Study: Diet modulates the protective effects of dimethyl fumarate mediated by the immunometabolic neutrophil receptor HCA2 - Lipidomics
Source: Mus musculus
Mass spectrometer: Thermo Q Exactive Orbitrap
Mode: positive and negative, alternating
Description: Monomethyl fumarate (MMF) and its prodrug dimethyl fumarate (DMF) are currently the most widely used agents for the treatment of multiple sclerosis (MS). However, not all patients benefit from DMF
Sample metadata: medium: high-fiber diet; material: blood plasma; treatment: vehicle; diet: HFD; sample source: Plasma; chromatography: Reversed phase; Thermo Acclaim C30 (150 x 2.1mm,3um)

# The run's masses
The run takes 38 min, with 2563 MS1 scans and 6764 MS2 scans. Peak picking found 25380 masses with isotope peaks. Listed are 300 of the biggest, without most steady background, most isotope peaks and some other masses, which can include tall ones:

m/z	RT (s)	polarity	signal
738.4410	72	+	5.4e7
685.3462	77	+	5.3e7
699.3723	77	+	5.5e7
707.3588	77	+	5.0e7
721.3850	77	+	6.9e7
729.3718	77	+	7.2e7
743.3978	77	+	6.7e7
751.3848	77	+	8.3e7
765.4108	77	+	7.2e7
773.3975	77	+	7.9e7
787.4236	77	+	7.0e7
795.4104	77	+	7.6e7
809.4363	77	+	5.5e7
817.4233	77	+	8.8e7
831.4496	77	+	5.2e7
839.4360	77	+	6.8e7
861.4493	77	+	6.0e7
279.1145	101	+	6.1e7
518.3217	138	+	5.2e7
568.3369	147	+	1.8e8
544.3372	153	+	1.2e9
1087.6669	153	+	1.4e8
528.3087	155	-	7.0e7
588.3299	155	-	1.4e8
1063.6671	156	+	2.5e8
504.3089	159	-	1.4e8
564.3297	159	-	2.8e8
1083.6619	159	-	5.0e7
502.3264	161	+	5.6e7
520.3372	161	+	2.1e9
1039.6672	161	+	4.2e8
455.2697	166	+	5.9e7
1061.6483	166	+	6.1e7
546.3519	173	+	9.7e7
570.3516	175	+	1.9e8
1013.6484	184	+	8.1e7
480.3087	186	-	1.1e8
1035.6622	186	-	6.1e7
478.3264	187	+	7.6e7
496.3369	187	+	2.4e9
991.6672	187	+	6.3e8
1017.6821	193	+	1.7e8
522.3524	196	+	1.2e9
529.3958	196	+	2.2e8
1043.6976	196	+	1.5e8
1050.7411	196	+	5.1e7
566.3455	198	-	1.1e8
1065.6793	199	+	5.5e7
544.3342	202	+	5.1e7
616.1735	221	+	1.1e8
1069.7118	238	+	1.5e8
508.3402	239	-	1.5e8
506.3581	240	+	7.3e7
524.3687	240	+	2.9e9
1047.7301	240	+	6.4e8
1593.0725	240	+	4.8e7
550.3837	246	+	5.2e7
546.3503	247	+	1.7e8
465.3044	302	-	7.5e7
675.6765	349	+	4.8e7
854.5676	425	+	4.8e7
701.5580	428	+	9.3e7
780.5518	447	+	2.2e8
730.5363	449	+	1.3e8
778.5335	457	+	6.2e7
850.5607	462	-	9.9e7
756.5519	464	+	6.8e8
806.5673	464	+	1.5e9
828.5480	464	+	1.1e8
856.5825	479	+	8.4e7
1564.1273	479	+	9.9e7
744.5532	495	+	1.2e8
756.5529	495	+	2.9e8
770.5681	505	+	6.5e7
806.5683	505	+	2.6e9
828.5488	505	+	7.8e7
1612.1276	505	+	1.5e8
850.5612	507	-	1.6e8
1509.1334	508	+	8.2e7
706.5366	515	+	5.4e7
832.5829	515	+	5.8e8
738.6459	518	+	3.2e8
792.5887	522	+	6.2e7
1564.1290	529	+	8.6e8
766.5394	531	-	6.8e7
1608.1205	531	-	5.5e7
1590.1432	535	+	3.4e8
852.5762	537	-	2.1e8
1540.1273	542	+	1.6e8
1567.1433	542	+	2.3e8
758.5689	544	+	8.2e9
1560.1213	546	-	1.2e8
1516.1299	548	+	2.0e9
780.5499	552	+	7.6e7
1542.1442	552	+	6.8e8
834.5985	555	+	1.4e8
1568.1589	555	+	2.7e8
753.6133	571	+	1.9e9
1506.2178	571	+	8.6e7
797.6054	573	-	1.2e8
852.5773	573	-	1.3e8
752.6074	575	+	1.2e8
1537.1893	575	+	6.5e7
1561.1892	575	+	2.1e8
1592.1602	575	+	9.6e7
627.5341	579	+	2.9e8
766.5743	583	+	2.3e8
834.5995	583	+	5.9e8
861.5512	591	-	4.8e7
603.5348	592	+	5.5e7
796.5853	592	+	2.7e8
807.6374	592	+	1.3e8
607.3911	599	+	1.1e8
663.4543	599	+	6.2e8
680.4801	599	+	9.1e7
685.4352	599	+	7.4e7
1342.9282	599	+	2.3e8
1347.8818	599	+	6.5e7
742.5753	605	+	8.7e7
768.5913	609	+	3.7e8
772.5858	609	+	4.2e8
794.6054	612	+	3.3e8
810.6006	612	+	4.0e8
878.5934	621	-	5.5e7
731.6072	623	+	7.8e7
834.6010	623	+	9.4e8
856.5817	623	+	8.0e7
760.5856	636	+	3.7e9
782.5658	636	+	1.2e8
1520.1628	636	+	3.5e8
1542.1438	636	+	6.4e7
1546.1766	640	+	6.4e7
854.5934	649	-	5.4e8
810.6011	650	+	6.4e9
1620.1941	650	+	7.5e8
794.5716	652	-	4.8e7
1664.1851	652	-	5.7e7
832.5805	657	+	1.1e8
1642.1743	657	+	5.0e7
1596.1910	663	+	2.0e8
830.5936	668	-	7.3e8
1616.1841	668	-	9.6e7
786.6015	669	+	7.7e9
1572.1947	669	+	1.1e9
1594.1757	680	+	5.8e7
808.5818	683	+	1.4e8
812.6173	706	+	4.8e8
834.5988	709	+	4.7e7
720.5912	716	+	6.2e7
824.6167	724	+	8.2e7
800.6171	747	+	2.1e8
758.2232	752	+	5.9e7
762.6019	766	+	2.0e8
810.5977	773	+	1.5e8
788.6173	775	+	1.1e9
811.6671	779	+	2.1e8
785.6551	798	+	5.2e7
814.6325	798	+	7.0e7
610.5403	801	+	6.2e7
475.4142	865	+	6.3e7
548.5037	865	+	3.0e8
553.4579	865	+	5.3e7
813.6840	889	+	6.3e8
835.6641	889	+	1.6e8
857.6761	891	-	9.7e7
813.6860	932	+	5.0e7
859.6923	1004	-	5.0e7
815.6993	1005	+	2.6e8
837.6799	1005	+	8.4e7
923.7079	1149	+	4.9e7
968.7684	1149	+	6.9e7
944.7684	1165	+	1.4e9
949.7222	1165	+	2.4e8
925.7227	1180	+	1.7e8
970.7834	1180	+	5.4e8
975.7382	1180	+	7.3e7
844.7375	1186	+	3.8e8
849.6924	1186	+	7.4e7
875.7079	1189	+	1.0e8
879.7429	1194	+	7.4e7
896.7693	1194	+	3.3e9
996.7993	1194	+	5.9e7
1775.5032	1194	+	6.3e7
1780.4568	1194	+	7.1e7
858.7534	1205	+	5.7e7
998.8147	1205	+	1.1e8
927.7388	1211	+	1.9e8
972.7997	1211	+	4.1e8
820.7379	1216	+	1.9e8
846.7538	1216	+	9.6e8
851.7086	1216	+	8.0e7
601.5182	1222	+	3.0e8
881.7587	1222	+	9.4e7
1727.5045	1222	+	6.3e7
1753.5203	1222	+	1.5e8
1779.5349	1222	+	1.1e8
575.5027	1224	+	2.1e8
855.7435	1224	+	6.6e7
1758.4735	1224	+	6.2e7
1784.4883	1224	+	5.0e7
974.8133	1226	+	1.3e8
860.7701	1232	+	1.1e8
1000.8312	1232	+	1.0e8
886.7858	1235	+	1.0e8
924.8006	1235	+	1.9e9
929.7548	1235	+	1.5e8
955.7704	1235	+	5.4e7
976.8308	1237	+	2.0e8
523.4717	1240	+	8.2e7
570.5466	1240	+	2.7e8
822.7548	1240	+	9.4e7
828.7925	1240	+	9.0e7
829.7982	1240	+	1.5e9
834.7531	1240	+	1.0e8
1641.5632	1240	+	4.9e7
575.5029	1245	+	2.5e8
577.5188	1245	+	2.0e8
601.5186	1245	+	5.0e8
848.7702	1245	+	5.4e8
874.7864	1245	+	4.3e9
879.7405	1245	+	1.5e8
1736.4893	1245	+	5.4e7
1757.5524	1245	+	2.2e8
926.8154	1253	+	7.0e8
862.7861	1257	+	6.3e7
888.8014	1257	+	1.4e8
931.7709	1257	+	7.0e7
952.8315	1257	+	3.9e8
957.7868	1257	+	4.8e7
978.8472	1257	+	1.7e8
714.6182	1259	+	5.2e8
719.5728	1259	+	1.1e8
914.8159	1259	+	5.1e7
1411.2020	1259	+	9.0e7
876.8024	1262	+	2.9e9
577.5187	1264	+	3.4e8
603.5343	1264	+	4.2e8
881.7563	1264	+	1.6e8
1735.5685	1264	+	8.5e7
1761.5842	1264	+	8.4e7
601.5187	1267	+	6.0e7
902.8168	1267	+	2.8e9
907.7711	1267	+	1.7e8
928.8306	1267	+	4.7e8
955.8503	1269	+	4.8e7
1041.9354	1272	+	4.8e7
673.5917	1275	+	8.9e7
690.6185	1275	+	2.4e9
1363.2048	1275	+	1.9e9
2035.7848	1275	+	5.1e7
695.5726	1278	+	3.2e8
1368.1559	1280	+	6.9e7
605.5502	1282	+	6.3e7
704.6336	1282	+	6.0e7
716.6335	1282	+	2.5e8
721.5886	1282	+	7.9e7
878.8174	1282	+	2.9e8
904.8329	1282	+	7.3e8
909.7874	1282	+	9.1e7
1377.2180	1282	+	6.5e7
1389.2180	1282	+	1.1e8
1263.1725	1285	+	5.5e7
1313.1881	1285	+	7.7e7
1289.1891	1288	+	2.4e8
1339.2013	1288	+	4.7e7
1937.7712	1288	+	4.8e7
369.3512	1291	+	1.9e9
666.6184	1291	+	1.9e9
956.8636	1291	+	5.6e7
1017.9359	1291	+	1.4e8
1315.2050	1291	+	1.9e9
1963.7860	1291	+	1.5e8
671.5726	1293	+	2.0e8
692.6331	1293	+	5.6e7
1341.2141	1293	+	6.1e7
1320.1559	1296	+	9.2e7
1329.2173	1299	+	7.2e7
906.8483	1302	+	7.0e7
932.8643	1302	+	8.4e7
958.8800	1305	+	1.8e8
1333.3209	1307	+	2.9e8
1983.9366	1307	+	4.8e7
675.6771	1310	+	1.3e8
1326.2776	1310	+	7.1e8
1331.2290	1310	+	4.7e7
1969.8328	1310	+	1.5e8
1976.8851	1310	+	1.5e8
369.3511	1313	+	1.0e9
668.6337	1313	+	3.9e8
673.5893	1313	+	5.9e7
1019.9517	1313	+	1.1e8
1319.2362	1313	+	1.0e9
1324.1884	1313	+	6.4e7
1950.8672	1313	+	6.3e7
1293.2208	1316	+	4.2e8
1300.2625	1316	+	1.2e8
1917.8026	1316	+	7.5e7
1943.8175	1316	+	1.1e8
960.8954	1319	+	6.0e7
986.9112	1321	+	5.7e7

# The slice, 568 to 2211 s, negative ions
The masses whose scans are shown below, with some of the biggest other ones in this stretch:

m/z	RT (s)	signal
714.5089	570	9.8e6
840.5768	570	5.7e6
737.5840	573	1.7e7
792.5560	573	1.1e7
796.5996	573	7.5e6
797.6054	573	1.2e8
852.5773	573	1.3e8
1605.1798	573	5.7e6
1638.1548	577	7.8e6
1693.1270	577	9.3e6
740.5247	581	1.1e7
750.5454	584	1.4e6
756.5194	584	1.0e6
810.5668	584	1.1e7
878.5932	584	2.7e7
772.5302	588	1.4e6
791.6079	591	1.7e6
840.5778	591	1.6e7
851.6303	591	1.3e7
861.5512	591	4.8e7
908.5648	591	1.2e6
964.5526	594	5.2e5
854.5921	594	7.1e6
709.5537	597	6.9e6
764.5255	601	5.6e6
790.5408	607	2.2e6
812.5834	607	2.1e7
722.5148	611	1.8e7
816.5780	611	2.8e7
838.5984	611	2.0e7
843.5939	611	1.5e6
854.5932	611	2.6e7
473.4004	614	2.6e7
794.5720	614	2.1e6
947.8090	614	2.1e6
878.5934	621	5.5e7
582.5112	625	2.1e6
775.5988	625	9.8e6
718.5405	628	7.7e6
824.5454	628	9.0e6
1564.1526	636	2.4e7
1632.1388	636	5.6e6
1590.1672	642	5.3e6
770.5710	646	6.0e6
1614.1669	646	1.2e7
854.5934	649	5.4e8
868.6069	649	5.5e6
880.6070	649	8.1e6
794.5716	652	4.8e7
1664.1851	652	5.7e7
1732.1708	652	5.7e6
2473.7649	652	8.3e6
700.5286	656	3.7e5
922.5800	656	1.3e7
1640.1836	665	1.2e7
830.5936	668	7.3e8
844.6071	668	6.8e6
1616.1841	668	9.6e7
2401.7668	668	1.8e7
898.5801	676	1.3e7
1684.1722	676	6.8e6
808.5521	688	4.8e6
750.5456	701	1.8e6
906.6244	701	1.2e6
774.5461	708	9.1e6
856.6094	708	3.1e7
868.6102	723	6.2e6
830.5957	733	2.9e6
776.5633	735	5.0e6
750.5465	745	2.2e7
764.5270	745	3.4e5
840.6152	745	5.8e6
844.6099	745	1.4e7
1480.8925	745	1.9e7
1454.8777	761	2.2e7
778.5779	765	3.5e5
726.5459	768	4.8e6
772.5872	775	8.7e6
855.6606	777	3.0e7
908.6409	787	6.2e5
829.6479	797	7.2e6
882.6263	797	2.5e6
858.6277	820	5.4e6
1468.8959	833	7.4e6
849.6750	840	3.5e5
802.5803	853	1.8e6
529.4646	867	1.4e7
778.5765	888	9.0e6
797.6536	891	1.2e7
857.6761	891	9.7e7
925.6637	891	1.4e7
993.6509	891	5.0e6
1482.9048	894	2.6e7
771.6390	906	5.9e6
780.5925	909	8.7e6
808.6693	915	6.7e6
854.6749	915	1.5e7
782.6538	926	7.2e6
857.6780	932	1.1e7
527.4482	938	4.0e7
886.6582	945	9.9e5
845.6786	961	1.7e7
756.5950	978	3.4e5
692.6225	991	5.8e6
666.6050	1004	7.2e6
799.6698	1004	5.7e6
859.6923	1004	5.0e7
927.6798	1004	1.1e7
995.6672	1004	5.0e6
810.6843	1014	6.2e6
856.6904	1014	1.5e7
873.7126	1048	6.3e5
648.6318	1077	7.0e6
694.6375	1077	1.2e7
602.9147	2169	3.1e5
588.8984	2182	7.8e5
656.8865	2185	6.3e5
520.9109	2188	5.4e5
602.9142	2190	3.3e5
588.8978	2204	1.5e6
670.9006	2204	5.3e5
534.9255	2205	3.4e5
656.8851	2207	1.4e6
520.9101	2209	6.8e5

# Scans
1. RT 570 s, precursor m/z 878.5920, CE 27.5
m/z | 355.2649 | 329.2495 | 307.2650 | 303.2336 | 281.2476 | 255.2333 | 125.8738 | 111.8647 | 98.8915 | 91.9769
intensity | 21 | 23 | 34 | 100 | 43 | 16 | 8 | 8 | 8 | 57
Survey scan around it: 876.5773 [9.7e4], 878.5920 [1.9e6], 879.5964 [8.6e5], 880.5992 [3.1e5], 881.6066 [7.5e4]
Likely formula C48H84NO8P ([M+HCOO]-, ion C49H85NO10P-). Class: Glycerophospholipids.
Peak formulas, by exact mass: 329.2495 C22H33O2- | 307.2650 C20H35O2- | 303.2336 C20H31O2- | 281.2476 C18H33O2- | 255.2333 C16H31O2-

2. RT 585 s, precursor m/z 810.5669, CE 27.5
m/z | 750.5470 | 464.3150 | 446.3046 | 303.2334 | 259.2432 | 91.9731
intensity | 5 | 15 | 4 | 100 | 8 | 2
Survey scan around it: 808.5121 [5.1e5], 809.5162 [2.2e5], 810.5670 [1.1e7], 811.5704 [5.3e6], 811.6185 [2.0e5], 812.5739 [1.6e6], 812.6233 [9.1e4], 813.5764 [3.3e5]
A weak lead: PC O-36:5, C44H80NO7P, [M+HCOO]-.
Peak formulas, by exact mass: 750.5470 C43H77NO7P- (loss of C2H4O2) | 464.3150 C23H47NO6P- | 446.3046 C23H45NO5P- | 303.2334 C20H31O2- | 259.2432 C19H31-

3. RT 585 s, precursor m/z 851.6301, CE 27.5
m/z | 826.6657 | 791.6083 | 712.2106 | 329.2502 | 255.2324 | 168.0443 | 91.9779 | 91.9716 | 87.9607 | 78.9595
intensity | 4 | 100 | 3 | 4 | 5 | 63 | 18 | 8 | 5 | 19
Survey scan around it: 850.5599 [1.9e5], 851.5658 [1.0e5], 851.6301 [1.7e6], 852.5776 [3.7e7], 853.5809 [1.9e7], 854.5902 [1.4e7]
A weak lead: SM 42:5;O2, C47H87N2O6P, [M+HCOO]-.
Peak formulas, by exact mass: 791.6083 C46H84N2O6P- (loss of C2H4O2) | 329.2502 C22H33O2- | 255.2324 C16H31O2- | 168.0443 C4H11NO4P- | 78.9595 O3P-

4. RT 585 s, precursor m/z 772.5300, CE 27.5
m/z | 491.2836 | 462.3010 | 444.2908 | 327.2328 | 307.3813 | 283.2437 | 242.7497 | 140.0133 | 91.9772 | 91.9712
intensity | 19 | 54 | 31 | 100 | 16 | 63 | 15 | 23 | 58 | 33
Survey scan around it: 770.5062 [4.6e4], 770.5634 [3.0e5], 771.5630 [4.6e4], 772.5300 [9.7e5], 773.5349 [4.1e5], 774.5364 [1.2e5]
Ion formula probably C45H75NO7P-. Class: Glycerophospholipids.
Peak formulas, by exact mass: 444.2908 C23H43NO5P- | 283.2437 C21H31- | 140.0133 C2H7NO4P-

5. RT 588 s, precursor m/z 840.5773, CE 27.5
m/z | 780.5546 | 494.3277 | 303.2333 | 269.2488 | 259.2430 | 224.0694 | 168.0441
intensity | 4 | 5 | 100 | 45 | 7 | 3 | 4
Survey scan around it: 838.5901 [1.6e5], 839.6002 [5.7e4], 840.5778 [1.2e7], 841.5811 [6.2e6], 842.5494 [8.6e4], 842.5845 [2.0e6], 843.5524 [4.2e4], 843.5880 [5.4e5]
phosphatidylcholine; PC 17:0_20:4; C45H82NO8P; [M+HCOO]-.
Peak formulas, by exact mass: 494.3277 C24H49NO7P- | 303.2333 C20H31O2- | 269.2488 C17H33O2- | 259.2430 C19H31- | 168.0441 C4H11NO4P-

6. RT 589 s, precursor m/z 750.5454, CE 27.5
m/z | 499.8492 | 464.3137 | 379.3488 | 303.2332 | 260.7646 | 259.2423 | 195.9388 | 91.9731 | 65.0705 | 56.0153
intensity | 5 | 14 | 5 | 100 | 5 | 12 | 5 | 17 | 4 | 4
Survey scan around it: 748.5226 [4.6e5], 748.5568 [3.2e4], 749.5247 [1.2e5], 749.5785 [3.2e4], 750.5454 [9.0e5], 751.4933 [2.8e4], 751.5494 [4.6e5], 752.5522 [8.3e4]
Likely formula C43H78NO7P ([M-H]-, ion C43H77NO7P-).
Peak formulas, by exact mass: 464.3137 C23H47NO6P- | 303.2332 C20H31O2- | 259.2423 C19H31-

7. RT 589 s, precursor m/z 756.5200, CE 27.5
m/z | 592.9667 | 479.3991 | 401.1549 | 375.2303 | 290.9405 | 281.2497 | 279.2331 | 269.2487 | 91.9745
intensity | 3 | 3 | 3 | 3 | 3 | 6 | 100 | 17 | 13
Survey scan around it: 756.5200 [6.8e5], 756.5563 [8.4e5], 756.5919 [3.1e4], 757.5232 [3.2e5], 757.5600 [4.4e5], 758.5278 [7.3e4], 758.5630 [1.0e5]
Likely formula C41H76NO9P ([M-H]-, ion C41H75NO9P-). The spectrum may be mixed.
Peak formulas, by exact mass: 281.2497 C18H33O2- | 279.2331 C18H31O2- | 269.2487 C17H33O2-

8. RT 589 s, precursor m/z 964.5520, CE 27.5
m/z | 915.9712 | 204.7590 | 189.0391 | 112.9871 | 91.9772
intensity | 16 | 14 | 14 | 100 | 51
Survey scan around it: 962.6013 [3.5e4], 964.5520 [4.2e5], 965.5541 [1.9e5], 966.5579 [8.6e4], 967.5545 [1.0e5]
Ion formula probably C49H82F3NO12P-. This ion alone may not settle the call.
Peak formulas, by exact mass: 189.0391 C5H8F3O4-

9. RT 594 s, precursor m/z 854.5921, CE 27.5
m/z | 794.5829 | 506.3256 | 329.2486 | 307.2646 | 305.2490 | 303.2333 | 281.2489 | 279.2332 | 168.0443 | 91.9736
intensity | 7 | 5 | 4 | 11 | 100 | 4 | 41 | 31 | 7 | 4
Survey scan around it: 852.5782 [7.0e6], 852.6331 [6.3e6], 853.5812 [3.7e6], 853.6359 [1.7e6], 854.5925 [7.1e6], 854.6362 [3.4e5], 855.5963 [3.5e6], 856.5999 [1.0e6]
Likely formula C46H84NO8P ([M+HCOO]-, ion C47H85NO10P-).
Peak formulas, by exact mass: 506.3256 C25H49NO7P- | 329.2486 C22H33O2- | 307.2646 C20H35O2- | 305.2490 C20H33O2- | 303.2333 C20H31O2- | 281.2489 C18H33O2- | 279.2332 C18H31O2- | 168.0443 C4H11NO4P-

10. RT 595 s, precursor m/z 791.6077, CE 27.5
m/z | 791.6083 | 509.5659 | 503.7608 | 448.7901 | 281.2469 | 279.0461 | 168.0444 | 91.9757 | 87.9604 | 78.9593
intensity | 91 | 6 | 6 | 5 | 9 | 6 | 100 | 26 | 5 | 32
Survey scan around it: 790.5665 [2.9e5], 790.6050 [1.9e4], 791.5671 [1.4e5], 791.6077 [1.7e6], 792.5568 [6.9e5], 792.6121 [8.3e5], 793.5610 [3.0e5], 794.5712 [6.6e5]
Appears at about the same time as scan 3, whose fragments include this mass, so it may be a piece broken off in the ion source. Going by this scan only: A weak lead: SM 41:5;O2, C46H85N2O6P, [M-H]-.
Peak formulas, by exact mass: 791.6083 C46H84N2O6P- (precursor) | 509.5659 C35H73O- | 168.0444 C4H11NO4P- | 78.9593 O3P-

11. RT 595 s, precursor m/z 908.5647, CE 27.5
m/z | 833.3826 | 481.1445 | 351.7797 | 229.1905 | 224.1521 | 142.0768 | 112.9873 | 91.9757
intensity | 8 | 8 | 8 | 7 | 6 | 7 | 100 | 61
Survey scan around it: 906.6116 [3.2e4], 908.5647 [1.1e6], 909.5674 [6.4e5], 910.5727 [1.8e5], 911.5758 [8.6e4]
Comes out with scan 5, and together they fit one molecule, C45H82NO8P, as [M+HCOO]- there and [M+HCOO+HCOONa]- here. So this ion is probably C47H84NNaO12P-.
Peak formulas, by exact mass: 224.1521 C9H22NO5-

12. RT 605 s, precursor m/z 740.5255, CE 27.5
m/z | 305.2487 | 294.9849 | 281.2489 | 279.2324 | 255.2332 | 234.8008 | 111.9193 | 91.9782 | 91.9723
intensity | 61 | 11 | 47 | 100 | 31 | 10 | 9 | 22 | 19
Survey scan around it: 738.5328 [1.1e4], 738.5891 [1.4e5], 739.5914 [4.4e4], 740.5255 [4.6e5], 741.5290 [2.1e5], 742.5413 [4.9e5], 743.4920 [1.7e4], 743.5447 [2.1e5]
Likely formula C41H76NO8P ([M-H]-, ion C41H75NO8P-).
Peak formulas, by exact mass: 305.2487 C20H33O2- | 281.2489 C18H33O2- | 279.2324 C18H31O2- | 255.2332 C16H31O2-

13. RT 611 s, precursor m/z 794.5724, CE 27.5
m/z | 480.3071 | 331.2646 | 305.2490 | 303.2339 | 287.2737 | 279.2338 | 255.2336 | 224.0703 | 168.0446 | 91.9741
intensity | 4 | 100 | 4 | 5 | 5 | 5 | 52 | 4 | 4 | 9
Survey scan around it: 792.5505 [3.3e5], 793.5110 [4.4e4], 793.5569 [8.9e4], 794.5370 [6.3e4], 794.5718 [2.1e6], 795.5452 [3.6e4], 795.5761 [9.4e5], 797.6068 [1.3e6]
Likely formula C45H82NO8P ([M-H]-, ion C45H81NO8P-).
Peak formulas, by exact mass: 331.2646 C22H35O2- | 305.2490 C20H33O2- | 303.2339 C20H31O2- | 287.2737 C21H35- | 279.2338 C18H31O2- | 255.2336 C16H31O2-
Chance of each structure for C45H82NO8P [M-H]-: PE-NMe2(16:0/22:4(7Z,10Z,13Z,16Z)), CCCCCC=CCC=CCC=CCC=CCCCCCC(=O)OC(COC(=O)CCCCCCCCCCCCCCC)COP(=O)(O)OCCN(C)C, p=17% | PE-NMe2(22:4(7Z,10Z,13Z,16Z)/16:0), CCCCCC=CCC=CCC=CCC=CCCCCCC(=O)OCC(COP(=O)(O)OCCN(C)C)OC(=O)CCCCCCCCCCCCCCC, p=11% | PE-NMe2(20:3(8Z,11Z,14Z)/18:1(9Z)), CCCCCC=CCC=CCC=CCCCCCCC(=O)OCC(COP(=O)(O)OCCN(C)C)OC(=O)CCCCCCCC=CCCCCCCCC, p=5% | none of these, p=67%

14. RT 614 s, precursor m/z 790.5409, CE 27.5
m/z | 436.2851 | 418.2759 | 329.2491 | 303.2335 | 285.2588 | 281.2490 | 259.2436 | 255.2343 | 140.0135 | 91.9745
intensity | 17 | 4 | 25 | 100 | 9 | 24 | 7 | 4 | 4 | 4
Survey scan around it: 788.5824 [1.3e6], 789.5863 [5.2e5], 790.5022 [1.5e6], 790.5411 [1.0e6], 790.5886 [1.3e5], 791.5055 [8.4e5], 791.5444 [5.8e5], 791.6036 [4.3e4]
Likely formula C45H78NO8P ([M-H]-, ion C45H77NO8P-). Class: Glycerophospholipids.
Peak formulas, by exact mass: 329.2491 C22H33O2- | 303.2335 C20H31O2- | 285.2588 C21H33- | 281.2490 C18H33O2- | 259.2436 C19H31- | 255.2343 C16H31O2-

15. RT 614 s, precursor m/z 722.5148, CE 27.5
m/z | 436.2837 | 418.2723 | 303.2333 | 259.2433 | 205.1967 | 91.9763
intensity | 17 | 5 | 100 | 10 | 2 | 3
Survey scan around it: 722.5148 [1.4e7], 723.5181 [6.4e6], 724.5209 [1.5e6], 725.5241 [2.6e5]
Ion formula C41H73NO7P-; adduct and structure open.
Peak formulas, by exact mass: 436.2837 C21H43NO6P- | 418.2723 C21H41NO5P- | 303.2333 C20H31O2- | 259.2433 C19H31-

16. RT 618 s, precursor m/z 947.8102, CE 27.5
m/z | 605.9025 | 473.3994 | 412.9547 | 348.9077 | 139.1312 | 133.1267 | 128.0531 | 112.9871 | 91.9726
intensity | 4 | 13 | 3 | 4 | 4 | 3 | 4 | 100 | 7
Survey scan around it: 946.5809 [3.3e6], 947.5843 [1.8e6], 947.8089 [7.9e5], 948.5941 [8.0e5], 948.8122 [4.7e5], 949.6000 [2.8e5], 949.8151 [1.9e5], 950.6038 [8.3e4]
Likely formula C31H54O3 ([2M-H]-, ion C62H107O6-). This ion alone may not settle the call.
Peak formulas, by exact mass: 473.3994 C31H53O3- | 112.9871 C4HO4-

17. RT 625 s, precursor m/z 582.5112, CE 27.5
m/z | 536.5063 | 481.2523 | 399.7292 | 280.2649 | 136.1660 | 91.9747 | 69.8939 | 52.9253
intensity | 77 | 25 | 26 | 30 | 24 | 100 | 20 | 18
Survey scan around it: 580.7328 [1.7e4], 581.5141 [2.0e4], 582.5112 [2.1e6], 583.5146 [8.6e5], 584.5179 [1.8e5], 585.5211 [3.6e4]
Ion formula C35H68NO5-; adduct and structure open. Class: Sphingolipids.
Peak formulas, by exact mass: 536.5063 C34H66NO3- (loss of CH2O2) | 280.2649 C18H34NO-

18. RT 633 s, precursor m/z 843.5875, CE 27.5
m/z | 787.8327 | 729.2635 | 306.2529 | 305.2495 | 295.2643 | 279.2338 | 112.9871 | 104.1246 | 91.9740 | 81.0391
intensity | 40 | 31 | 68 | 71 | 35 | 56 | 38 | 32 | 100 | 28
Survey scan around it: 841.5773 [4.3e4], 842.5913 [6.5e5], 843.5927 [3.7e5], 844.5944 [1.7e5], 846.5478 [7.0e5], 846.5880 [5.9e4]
Ion formula probably C46H85NO10P-. What was isolated is the M+1 isotope of that ion.

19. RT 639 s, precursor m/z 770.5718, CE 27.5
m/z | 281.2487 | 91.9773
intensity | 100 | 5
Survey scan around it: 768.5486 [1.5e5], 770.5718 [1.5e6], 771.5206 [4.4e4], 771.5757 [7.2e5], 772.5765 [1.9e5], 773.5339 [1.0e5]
Likely formula C43H82NO8P ([M-H]-, ion C43H81NO8P-). Class: Glycerophospholipids.
Peak formulas, by exact mass: 281.2487 C18H33O2-
Chance of each structure for C43H82NO8P [M-H]-: PE-NMe2(18:1(11Z)/18:1(9Z)), CCCCCCC=CCCCCCCCCCC(=O)OCC(COP(=O)(O)OCCN(C)C)OC(=O)CCCCCCCC=CCCCCCCCC, p=14% | none of these, p=86%

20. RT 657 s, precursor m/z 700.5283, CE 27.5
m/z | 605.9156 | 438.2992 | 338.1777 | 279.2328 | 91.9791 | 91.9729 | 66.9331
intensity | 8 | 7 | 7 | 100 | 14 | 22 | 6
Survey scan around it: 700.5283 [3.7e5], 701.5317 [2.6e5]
Likely formula C39H76NO7P ([M-H]-, ion C39H75NO7P-).
Peak formulas, by exact mass: 438.2992 C21H45NO6P- | 279.2328 C18H31O2-

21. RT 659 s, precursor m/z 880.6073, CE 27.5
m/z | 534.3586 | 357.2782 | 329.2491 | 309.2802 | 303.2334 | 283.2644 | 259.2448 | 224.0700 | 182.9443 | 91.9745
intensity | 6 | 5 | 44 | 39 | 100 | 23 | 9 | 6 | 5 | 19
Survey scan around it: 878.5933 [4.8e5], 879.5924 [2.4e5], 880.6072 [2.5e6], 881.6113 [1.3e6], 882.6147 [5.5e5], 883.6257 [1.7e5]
Likely formula C48H86NO8P ([M+HCOO]-, ion C49H87NO10P-).
Peak formulas, by exact mass: 534.3586 C27H53NO7P- | 329.2491 C22H33O2- | 309.2802 C20H37O2- | 303.2334 C20H31O2- | 283.2644 C18H35O2- | 259.2448 C19H31- | 224.0700 C7H15NO5P-

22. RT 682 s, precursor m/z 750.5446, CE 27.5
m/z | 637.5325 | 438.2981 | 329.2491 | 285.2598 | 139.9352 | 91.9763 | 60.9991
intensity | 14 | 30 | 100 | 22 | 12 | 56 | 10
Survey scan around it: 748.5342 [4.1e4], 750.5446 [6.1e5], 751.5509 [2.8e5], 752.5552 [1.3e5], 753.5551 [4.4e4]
Likely formula C43H78NO7P ([M-H]-, ion C43H77NO7P-).
Peak formulas, by exact mass: 637.5325 C39H74O4P- | 438.2981 C21H45NO6P- | 329.2491 C22H33O2- | 285.2598 C21H33-

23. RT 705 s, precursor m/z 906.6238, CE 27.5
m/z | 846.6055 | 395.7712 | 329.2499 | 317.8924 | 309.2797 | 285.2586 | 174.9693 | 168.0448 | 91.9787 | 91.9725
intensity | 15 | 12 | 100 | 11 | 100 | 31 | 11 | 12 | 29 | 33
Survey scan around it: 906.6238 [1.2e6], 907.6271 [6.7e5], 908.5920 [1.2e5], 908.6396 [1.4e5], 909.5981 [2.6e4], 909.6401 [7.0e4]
Fragments are those of a phosphatidylcholine. Mass fits PC 20:1_22:5, C50H88NO8P, as [M+HCOO]-.
Peak formulas, by exact mass: 846.6055 C49H85NO8P- (loss of C2H4O2) | 329.2499 C22H33O2- | 309.2797 C20H37O2- | 285.2586 C21H33-

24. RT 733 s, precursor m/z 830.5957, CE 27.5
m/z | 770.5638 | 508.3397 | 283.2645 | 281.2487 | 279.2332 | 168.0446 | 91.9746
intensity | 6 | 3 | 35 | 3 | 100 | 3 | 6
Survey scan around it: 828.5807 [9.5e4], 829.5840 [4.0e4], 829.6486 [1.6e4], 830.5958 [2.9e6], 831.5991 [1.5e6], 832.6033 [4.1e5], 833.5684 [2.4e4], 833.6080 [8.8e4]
Likely formula C44H84NO8P ([M+HCOO]-, ion C45H85NO10P-).
Peak formulas, by exact mass: 283.2645 C18H35O2- | 279.2332 C18H31O2-

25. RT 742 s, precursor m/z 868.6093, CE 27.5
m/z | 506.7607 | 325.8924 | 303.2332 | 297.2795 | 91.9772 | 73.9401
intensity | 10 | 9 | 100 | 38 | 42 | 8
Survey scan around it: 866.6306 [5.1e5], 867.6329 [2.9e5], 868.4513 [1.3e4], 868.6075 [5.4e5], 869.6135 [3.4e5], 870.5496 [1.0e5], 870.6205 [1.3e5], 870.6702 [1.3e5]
Ion formula C48H87NO10P-; adduct and structure open. Class: Glycerophospholipids.
Peak formulas, by exact mass: 303.2332 C20H31O2- | 297.2795 C19H37O2-

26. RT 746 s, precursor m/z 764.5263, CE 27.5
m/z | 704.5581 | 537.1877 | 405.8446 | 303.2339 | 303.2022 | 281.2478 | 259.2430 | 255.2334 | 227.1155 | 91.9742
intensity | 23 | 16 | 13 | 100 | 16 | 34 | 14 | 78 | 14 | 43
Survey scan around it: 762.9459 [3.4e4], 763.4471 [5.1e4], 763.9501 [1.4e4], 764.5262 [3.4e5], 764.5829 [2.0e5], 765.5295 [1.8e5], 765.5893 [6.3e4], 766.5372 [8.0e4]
Likely formula C43H76NO8P ([M-H]-, ion C43H75NO8P-). Class: Glycerophospholipids.
Peak formulas, by exact mass: 303.2339 C20H31O2- | 281.2478 C18H33O2- | 259.2430 C19H31- | 255.2334 C16H31O2-

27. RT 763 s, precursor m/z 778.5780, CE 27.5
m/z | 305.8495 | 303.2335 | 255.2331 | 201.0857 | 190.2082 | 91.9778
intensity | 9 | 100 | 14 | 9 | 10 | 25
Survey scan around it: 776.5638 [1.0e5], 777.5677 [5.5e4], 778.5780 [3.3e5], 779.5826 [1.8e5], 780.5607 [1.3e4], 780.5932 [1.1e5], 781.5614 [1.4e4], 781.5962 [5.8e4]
Likely formula C45H82NO7P ([M-H]-, ion C45H81NO7P-).
Peak formulas, by exact mass: 303.2335 C20H31O2- | 255.2331 C16H31O2-

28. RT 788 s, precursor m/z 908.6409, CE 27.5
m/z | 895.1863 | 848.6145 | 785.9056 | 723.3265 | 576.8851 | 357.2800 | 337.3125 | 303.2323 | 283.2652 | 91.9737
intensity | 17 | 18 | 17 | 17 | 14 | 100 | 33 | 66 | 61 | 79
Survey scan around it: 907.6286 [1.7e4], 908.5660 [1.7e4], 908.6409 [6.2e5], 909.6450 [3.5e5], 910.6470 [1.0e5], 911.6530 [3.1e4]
[M+HCOO]- of PC 42:5, C50H90NO8P (rule-based lipid annotation).
Peak formulas, by exact mass: 848.6145 C49H87NO8P- (loss of C2H4O2) | 357.2800 C24H37O2- | 337.3125 C22H41O2- | 303.2323 C20H31O2- | 283.2652 C18H35O2-

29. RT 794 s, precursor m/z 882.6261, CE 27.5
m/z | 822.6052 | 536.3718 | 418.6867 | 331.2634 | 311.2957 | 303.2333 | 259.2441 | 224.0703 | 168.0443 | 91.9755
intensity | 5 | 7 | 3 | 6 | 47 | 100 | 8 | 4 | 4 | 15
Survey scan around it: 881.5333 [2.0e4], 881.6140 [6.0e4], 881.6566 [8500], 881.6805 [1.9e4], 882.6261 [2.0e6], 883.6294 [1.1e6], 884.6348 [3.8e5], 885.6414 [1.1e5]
PC 20:0_20:4, C48H88NO8P, [M+HCOO]-; phosphatidylcholine by its class-specific fragments.
Peak formulas, by exact mass: 822.6052 C47H85NO8P- (loss of C2H4O2) | 536.3718 C27H55NO7P- | 331.2634 C22H35O2- | 311.2957 C20H39O2- | 303.2333 C20H31O2- | 259.2441 C19H31- | 224.0703 C7H15NO5P- | 168.0443 C4H11NO4P-

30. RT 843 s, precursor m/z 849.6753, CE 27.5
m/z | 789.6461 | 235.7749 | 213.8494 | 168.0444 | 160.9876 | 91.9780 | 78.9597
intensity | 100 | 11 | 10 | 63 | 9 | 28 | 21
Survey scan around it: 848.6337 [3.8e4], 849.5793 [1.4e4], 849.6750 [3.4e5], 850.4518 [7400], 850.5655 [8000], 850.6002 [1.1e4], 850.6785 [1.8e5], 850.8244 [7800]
[M+HCOO]- of SM 40:0;O3, C45H93N2O7P.
Peak formulas, by exact mass: 168.0444 C4H11NO4P- | 78.9597 O3P-

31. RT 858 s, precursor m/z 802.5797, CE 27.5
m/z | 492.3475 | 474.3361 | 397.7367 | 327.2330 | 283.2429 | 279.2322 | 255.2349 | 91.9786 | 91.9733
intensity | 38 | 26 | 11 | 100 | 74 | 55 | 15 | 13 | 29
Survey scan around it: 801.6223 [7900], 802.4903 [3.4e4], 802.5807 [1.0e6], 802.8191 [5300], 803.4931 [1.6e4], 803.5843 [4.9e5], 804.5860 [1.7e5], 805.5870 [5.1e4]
Ion formula C47H81NO7P-; adduct and structure open.
Peak formulas, by exact mass: 474.3361 C25H49NO5P- | 283.2429 C21H31- | 279.2322 C18H31O2- | 255.2349 C16H31O2-

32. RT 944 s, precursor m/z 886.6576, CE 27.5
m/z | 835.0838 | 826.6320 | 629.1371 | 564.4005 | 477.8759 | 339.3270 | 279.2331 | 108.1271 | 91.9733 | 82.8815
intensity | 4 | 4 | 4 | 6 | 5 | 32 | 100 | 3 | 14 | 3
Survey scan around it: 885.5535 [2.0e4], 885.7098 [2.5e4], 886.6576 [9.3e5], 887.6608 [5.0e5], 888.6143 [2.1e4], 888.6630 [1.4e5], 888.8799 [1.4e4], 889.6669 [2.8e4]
phosphatidylcholine; PC 18:2_22:0; C48H92NO8P; [M+HCOO]-. Chain lengths come from the fragments; sn-positions and double-bond positions are open.
Peak formulas, by exact mass: 826.6320 C47H89NO8P- (loss of C2H4O2) | 339.3270 C22H43O2- | 279.2331 C18H31O2-

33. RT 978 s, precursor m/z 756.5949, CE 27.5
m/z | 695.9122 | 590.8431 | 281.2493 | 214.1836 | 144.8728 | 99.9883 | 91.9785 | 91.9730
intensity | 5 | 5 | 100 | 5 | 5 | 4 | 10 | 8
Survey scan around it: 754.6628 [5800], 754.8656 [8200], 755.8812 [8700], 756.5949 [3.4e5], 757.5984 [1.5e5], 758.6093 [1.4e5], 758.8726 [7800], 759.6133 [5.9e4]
A weak lead: PE O-38:2, C43H84NO7P, [M-H]-.
Peak formulas, by exact mass: 281.2493 C18H33O2- | 214.1836 C12H24NO2-

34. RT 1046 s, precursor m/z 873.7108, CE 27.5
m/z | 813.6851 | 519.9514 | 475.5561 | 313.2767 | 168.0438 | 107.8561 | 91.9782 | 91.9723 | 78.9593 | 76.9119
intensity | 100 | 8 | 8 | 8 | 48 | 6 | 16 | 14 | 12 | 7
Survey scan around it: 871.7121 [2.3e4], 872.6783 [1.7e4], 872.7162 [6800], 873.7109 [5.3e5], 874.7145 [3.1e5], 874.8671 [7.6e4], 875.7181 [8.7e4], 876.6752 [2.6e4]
sphingomyelin; SM 43:1;O2; C48H97N2O6P; [M+HCOO]-. Sum composition; the individual chains are not resolved.
Peak formulas, by exact mass: 813.6851 C47H94N2O6P- (loss of C2H4O2) | 168.0438 C4H11NO4P- | 78.9593 O3P-

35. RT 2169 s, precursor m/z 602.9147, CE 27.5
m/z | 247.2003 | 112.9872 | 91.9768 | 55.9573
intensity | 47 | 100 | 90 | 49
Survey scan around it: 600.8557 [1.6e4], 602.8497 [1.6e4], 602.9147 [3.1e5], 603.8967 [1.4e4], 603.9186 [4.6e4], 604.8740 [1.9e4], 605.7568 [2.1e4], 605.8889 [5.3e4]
Reads as inorganic or metal-containing ion.

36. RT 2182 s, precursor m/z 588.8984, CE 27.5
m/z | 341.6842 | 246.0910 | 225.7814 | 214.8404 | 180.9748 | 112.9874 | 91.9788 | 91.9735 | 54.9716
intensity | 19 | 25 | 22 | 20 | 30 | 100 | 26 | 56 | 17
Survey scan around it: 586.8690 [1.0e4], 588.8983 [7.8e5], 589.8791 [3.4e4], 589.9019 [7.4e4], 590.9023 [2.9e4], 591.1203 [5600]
Reads as inorganic or metal-containing ion.

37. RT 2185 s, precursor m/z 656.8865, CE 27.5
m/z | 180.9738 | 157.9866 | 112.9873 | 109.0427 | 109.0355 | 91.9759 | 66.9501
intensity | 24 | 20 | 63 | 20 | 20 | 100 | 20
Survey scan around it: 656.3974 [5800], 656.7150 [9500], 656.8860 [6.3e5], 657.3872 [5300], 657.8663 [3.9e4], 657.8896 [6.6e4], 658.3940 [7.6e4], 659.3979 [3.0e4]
Reads as inorganic or metal-containing ion.

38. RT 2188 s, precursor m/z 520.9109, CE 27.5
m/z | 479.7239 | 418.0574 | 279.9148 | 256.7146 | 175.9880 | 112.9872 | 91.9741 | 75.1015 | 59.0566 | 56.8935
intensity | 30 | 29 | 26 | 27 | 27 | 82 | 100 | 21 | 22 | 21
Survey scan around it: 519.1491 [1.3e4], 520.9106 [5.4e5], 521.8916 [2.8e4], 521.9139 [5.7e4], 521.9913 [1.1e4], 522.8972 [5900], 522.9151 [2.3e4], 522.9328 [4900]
Reads as inorganic or metal-containing ion.

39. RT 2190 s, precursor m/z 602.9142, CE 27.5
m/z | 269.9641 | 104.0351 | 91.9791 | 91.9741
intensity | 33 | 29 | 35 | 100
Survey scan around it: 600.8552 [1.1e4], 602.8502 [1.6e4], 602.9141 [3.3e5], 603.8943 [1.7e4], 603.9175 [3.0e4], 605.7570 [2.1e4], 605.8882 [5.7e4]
Reads as inorganic or metal-containing ion.

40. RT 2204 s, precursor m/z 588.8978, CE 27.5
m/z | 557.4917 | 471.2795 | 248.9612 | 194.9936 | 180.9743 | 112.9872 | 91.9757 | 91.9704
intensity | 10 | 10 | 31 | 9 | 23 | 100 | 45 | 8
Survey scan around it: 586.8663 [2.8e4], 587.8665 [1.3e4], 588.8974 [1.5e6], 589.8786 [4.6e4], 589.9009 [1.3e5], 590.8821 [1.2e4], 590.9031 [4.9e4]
Reads as inorganic or metal-containing ion.

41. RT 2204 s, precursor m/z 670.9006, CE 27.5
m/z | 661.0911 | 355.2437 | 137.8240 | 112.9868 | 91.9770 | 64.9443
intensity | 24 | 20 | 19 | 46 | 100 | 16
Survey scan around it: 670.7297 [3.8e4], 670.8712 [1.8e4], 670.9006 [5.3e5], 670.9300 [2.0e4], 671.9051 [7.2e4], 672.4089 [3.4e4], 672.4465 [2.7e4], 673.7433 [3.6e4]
Reads as inorganic or metal-containing ion.

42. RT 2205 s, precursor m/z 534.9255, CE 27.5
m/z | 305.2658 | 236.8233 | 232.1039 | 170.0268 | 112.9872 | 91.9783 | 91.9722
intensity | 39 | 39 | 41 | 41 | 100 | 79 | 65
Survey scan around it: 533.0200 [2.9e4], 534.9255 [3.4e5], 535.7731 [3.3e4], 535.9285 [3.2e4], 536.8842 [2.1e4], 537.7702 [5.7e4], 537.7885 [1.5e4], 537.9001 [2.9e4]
Reads as inorganic or metal-containing ion. This scan alone may not settle the call.

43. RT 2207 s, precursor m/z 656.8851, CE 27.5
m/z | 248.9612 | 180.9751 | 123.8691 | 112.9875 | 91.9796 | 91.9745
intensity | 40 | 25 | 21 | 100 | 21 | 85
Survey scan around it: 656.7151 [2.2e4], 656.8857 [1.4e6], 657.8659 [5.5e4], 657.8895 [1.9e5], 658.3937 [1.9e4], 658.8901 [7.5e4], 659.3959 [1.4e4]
Reads as inorganic or metal-containing ion.

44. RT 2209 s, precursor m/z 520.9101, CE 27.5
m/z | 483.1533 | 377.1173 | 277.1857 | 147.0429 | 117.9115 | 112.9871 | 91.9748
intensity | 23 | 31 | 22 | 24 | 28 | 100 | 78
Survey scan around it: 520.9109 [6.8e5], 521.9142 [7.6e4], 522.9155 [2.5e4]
Reads as inorganic or metal-containing ion. This scan alone may not settle the call.

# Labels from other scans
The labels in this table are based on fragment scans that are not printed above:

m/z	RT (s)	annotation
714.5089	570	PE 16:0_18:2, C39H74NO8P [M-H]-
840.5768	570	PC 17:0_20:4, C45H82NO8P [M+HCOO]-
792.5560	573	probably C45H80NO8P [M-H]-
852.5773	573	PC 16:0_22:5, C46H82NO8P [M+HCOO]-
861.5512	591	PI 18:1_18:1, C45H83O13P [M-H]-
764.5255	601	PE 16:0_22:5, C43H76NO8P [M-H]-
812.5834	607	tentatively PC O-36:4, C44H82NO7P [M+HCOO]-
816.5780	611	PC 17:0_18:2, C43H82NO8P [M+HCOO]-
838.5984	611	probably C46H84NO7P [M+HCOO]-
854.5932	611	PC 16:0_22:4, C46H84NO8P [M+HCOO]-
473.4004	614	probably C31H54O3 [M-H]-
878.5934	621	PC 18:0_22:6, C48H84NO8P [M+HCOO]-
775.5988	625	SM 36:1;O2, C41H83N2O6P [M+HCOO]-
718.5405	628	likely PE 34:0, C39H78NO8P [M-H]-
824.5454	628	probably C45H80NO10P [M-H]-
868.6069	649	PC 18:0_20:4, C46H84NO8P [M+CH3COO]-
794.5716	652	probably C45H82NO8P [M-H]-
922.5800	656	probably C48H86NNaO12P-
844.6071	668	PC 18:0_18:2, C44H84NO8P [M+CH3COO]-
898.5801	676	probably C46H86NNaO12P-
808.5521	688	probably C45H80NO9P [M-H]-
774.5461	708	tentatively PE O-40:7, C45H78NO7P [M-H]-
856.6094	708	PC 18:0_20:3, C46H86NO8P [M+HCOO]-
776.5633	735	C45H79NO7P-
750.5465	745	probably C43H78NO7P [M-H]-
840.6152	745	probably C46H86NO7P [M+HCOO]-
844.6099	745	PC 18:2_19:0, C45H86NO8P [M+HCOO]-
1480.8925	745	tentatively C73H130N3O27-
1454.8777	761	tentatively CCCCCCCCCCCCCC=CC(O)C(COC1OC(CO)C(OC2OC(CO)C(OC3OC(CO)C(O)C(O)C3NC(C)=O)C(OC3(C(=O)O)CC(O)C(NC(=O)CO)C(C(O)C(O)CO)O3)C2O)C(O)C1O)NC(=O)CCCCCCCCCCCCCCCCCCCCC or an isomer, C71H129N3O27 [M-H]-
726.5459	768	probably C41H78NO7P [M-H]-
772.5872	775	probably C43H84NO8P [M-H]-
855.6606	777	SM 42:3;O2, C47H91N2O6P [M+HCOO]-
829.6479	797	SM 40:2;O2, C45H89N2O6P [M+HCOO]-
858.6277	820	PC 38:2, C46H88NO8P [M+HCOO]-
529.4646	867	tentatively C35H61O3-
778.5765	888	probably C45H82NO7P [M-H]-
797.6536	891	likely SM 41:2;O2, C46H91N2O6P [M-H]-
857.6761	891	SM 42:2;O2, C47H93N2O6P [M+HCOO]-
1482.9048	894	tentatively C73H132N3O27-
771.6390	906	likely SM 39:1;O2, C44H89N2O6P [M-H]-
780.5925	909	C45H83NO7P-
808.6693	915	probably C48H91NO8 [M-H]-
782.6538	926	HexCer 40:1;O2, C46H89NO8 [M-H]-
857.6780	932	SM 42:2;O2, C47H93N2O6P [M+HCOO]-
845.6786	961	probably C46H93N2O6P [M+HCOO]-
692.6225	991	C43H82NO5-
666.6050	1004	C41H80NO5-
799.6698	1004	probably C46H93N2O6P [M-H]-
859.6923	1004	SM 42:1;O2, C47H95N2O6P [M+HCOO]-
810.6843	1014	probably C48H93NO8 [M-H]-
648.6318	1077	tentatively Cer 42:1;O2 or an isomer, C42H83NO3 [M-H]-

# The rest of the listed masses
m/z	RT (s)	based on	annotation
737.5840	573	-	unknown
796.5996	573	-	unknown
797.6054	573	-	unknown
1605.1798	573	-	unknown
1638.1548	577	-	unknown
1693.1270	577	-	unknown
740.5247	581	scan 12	probably C41H76NO8P [M-H]-
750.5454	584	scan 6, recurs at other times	probably C43H78NO7P [M-H]- (perhaps background, or a peak's tail)
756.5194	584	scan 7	probably C41H76NO9P [M-H]- (the spectrum may be mixed)
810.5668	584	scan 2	tentatively PC O-36:5, C44H80NO7P [M+HCOO]-
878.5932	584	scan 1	probably C48H84NO8P [M+HCOO]-
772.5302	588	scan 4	tentatively C45H75NO7P-
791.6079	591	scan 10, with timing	tentatively SM 41:5;O2, C46H85N2O6P [M-H]-, though it may just be an in-source fragment of the molecule that gives 851.6303 (tentatively SM 42:5;O2)
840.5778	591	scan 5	PC 17:0_20:4, C45H82NO8P [M+HCOO]-
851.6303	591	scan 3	tentatively SM 42:5;O2, C47H87N2O6P [M+HCOO]-
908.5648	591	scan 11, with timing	probably [M+HCOO+HCOONa]- of the molecule that gives 840.5778 (PC 17:0_20:4)
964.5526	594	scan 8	tentatively C49H82F3NO12P-
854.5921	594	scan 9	probably C46H84NO8P [M+HCOO]-
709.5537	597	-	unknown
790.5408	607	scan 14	probably C45H78NO8P [M-H]-
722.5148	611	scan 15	C41H73NO7P-
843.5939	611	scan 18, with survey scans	probably an isotope peak of 842.5922
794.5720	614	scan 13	probably C45H82NO8P [M-H]-
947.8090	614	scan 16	probably C31H54O3 [2M-H]-
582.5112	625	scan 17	C35H68NO5-
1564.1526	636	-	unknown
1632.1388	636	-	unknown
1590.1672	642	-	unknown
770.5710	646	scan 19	probably C43H82NO8P [M-H]-
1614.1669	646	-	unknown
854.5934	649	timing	probably [M+HCOO]- of the molecule that gives 868.6069 (PC 18:0_20:4)
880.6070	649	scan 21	probably C48H86NO8P [M+HCOO]-
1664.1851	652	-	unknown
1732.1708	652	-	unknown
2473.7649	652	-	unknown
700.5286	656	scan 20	probably C39H76NO7P [M-H]-
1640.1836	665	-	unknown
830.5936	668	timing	probably [M+HCOO]- of the molecule that gives 844.6071 (PC 18:0_18:2)
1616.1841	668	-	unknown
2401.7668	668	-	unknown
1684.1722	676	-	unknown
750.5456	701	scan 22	probably C43H78NO7P [M-H]-
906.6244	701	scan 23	PC 20:1_22:5, C50H88NO8P [M+HCOO]-
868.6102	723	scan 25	C48H87NO10P-
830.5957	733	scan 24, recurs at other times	probably C44H84NO8P [M+HCOO]- (perhaps background, or a peak's tail)
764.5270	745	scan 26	probably C43H76NO8P [M-H]-
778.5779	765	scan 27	probably C45H82NO7P [M-H]-
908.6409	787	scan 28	PC 42:5, C50H90NO8P [M+HCOO]-
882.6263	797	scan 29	PC 20:0_20:4, C48H88NO8P [M+HCOO]-
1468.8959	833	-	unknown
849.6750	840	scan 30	SM 40:0;O3, C45H93N2O7P [M+HCOO]-
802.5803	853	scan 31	C47H81NO7P-
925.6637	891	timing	probably [M+HCOO+HCOONa]- of the molecule that gives 857.6761 (SM 42:2;O2)
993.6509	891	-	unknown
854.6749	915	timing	probably [M+HCOO]- of the molecule that gives 808.6693 (C48H91NO8)
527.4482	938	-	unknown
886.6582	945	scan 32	PC 18:2_22:0, C48H92NO8P [M+HCOO]-
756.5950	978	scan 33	tentatively PE O-38:2, C43H84NO7P [M-H]-
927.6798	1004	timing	probably [M+HCOO+HCOONa]- of the molecule that gives 859.6923 (SM 42:1;O2)
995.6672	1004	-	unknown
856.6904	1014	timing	probably [M+HCOO]- of the molecule that gives 810.6843 (C48H93NO8)
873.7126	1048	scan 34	SM 43:1;O2, C48H97N2O6P [M+HCOO]-
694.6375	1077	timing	probably [M+HCOO]- of the molecule that gives 648.6318 (tentatively Cer 42:1;O2 or an isomer)
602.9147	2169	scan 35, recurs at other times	probably an inorganic or metal-containing ion (perhaps background, or a peak's tail)
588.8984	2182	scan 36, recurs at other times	probably an inorganic or metal-containing ion (perhaps background, or a peak's tail)
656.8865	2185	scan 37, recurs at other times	probably an inorganic or metal-containing ion (perhaps background, or a peak's tail)
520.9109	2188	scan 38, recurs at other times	probably an inorganic or metal-containing ion (perhaps background, or a peak's tail)
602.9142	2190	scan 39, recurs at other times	probably an inorganic or metal-containing ion (perhaps background, or a peak's tail)
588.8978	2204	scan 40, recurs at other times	probably an inorganic or metal-containing ion (perhaps background, or a peak's tail)
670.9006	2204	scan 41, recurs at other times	probably an inorganic or metal-containing ion (perhaps background, or a peak's tail)
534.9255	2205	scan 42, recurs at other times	probably an inorganic or metal-containing ion (perhaps background, or a peak's tail)
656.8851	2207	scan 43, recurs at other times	probably an inorganic or metal-containing ion (perhaps background, or a peak's tail)
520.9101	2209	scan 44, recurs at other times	probably an inorganic or metal-containing ion (perhaps background, or a peak's tail)

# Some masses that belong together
- At 591 s, 2 masses probably come from one molecule, PC 17:0_20:4 (C45H82NO8P): 840.5778 [M+HCOO]- and 908.5648 [M+HCOO+HCOONa]-.
- At 649 s, 2 masses probably come from one molecule, PC 18:0_20:4 (C46H84NO8P): 868.6069 [M+CH3COO]- and 854.5934 [M+HCOO]-.
- At 668 s, 2 masses probably come from one molecule, PC 18:0_18:2 (C44H84NO8P): 844.6071 [M+CH3COO]- and 830.5936 [M+HCOO]-.
- At 891 s, 2 masses probably come from one molecule, SM 42:2;O2 (C47H93N2O6P): 857.6761 [M+HCOO]- and 925.6637 [M+HCOO+HCOONa]-.
- At 915 s, 2 masses probably come from one molecule, C48H91NO8: 808.6693 [M-H]- and 854.6749 [M+HCOO]-.
- At 1004 s, 2 masses probably come from one molecule, SM 42:1;O2 (C47H95N2O6P): 859.6923 [M+HCOO]- and 927.6798 [M+HCOO+HCOONa]-.
- At 1014 s, 2 masses probably come from one molecule, C48H93NO8: 810.6843 [M-H]- and 856.6904 [M+HCOO]-.
- At 1077 s, 2 masses probably come from one molecule, tentatively Cer 42:1;O2 or an isomer (C42H83NO3): 648.6318 [M-H]- and 694.6375 [M+HCOO]-.